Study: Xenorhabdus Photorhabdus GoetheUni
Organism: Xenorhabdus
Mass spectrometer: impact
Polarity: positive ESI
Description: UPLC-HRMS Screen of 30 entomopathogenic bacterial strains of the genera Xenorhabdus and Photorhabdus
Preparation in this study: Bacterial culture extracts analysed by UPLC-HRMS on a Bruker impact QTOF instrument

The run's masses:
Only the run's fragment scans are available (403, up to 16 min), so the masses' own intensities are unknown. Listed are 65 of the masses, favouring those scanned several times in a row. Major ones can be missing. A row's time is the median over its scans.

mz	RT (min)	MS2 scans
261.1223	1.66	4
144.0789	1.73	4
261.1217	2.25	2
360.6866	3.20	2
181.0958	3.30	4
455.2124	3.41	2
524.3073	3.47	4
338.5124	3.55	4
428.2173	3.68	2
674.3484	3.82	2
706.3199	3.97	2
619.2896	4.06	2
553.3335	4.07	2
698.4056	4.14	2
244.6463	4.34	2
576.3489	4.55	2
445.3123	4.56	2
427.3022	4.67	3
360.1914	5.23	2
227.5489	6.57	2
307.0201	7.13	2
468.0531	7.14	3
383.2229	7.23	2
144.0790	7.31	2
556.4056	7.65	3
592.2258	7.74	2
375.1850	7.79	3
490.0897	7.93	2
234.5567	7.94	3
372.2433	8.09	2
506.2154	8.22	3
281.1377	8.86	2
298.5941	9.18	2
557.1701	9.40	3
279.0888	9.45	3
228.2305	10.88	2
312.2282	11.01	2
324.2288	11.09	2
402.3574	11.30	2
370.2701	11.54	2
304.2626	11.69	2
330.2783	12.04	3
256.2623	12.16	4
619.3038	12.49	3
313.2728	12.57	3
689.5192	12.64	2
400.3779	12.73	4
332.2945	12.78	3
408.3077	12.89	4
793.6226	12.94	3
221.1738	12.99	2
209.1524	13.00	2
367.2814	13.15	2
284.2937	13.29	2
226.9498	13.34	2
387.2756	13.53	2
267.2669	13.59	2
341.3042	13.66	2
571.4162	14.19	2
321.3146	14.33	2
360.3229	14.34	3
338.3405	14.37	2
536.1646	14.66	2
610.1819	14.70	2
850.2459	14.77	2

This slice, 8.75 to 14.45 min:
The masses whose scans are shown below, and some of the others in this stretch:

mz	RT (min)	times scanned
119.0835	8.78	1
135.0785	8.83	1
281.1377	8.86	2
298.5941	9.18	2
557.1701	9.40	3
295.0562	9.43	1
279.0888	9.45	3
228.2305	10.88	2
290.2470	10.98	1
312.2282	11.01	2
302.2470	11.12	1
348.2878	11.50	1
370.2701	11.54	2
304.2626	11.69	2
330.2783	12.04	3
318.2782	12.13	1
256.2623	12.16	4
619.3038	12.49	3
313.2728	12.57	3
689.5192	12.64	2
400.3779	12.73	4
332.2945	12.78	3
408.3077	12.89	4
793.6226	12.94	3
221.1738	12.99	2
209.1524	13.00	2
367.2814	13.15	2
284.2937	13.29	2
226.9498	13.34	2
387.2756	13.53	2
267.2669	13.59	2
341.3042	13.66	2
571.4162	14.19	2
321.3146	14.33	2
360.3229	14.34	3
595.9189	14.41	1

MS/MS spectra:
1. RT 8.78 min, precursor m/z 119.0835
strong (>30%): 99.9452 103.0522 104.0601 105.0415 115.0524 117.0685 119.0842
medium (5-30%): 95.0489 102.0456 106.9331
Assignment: Best ion formula, uncertain: C9H11+.

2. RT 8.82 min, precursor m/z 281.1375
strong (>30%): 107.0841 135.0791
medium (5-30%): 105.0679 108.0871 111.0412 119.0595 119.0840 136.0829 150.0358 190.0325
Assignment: Ion formula C15H21O5+; adduct and structure open. A better scan would help confirm this.
Assigned peaks:
105.0679: C8H9+
107.0841: C8H11+
119.0840: C9H11+
135.0791: C9H11O+

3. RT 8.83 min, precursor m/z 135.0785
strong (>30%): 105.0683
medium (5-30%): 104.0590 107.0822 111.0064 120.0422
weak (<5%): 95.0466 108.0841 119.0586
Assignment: Best ion formula, uncertain: C9H11O+.
Assigned peaks:
105.0683: C8H9+ (CH2O lost)

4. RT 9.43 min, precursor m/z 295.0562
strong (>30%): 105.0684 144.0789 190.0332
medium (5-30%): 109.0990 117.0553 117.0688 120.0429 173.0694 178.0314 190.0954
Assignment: Candidate ion formulas, none certain: C13H15N2O2S2+, score 0.50. Top candidate: [M+H]+ of C13H14N2O2S2. Assuming C13H15N2O2S2+: fragments: 190.0332 C7H12NOS2+, 178.0314 C9H8NOS+, 173.0694 C10H9N2O+, 144.0789 C10H10N+, 120.0429 C7H6NO+, 117.0688 C9H9+, 105.0684 C8H9+.

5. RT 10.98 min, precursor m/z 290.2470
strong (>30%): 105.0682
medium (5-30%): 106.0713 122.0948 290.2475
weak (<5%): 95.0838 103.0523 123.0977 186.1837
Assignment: C19H32NO+; most likely C19H31NO as [M+H]+. No structure assigned. Class: Fatty Acyls.
Possible structures for C19H31NO [M+H]+ (probability):
N-(2-phenylethyl)undecanamide, CCCCCCCCCCC(=O)NCCc1ccccc1 (in silico), p=0.20
something else, p=0.80
Assigned peaks:
95.0838: C7H11+
103.0523: C8H7+
105.0682: C8H9+
122.0948: C8H12N+
290.2475: C19H32NO+ (precursor)

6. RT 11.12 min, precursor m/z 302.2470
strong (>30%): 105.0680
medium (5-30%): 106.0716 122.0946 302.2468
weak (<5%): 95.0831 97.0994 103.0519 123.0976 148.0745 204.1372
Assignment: Ion formula C20H32NO+; adduct and structure open. Class: Fatty Acyls.
Assigned peaks:
105.0680: C8H9+
122.0946: C8H12N+
302.2468: C20H32NO+ (precursor)

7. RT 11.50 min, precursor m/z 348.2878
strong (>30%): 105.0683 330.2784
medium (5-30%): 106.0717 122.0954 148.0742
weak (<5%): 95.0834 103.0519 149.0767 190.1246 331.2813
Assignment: 3-hydroxytetradecanoyl phenethylamine, C22H37NO2, [M+H]+, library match (level 2). SMILES CCCCCCCCCCCC(O)CC(=O)NCCc1ccccc1 Chain, branch and double-bond positions are not determined.
Assigned peaks:
95.0834: C7H11+
105.0683: C8H9+
122.0954: C8H12N+
148.0742: C9H10NO+
330.2784: C22H36NO+ (H2O lost)

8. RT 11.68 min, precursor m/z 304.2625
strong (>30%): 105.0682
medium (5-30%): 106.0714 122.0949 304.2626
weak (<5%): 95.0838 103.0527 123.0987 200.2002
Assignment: [M+H]+ of C20H33NO. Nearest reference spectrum Phenylethylamide 303.3, CCCCCCCCCCCC(=O)NCCc1ccccc1; the fit is partial, so an isomer is as likely. Chain, branch and double-bond positions are not determined. Belongs to Lipids and lipid-like molecules / Fatty Acyls.
Assigned peaks:
103.0527: C8H7+
105.0682: C8H9+
122.0949: C8H12N+
200.2002: C12H26NO+
304.2626: C20H34NO+ (precursor)

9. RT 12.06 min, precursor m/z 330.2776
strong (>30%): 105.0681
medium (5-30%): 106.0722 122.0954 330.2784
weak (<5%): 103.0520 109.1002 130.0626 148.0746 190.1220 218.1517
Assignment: Ion formula C22H36NO+; adduct and structure open.
Assigned peaks:
105.0681: C8H9+
122.0954: C8H12N+
330.2784: C22H36NO+ (precursor)

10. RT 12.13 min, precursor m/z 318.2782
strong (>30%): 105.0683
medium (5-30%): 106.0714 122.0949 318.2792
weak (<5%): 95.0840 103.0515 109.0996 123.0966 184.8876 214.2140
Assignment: Ion formula C21H36NO+; adduct and structure open. Class: Fatty Acyls.
Assigned peaks:
105.0683: C8H9+
122.0949: C8H12N+
318.2792: C21H36NO+ (precursor)

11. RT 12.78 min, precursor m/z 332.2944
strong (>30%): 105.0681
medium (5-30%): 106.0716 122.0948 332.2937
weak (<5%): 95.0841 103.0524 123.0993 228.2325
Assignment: C22H38NO+; most likely C22H37NO as [M+H]+. No structure assigned. Class: Fatty Acyls.
Assigned peaks:
103.0524: C8H7+
105.0681: C8H9+
122.0948: C8H12N+
332.2937: C22H38NO+ (precursor)

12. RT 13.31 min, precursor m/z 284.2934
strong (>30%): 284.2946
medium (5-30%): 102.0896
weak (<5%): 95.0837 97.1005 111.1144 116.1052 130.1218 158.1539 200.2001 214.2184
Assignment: Ion formula C18H38NO+; adduct and structure open. Class: Fatty Acyls.
Assigned peaks:
95.0837: C7H11+
97.1005: C7H13+
102.0896: C5H12NO+
111.1144: C8H15+
116.1052: C6H14NO+
130.1218: C7H16NO+
200.2001: C12H26NO+ (C6H12 lost)
284.2946: C18H38NO+ (precursor)

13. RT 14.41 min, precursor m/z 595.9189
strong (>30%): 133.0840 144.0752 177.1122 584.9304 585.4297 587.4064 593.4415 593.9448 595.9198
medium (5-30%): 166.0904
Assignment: No annotation.

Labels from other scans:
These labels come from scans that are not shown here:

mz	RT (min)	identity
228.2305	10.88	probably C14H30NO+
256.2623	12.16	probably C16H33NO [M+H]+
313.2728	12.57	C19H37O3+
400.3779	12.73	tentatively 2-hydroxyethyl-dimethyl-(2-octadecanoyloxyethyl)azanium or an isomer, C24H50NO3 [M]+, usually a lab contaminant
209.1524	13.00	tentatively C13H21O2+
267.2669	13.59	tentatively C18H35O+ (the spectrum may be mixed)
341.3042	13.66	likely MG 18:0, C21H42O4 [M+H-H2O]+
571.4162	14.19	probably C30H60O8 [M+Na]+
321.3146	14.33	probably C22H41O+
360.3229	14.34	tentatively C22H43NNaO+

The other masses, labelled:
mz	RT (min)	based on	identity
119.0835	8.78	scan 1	tentatively C9H11+
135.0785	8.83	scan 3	tentatively C9H11O+
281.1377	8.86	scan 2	probably C15H21O5+
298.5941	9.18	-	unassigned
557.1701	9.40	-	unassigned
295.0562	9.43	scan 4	unassigned
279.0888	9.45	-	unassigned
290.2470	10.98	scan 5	probably C19H31NO [M+H]+
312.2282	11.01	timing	probably [M+Na]+ of the molecule that gives 290.2470 (C19H31NO)
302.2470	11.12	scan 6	C20H32NO+
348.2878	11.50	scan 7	putatively 3-hydroxytetradecanoyl phenethylamine or an isomer, C22H37NO2 [M+H]+
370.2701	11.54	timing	probably [M+Na]+ of the molecule that gives 348.2878 (putatively 3-hydroxytetradecanoyl phenethylamine or an isomer)
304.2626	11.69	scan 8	tentatively Phenylethylamide 303.3 or an isomer, C20H33NO [M+H]+
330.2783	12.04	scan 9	C22H36NO+
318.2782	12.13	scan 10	C21H36NO+
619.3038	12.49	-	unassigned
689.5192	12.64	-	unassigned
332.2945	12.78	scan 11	probably C22H37NO [M+H]+
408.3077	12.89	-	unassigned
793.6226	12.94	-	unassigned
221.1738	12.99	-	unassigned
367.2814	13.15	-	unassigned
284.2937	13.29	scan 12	C18H38NO+
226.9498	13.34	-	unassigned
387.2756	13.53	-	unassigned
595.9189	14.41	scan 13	unassigned

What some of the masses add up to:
- At 10.98 min, 2 masses probably come from one molecule, C19H31NO: 290.2470 [M+H]+ and 312.2282 [M+Na]+.
- At 11.50 min, 2 masses probably come from one molecule, putatively 3-hydroxytetradecanoyl phenethylamine or an isomer (C22H37NO2): 348.2878 [M+H]+ and 370.2701 [M+Na]+.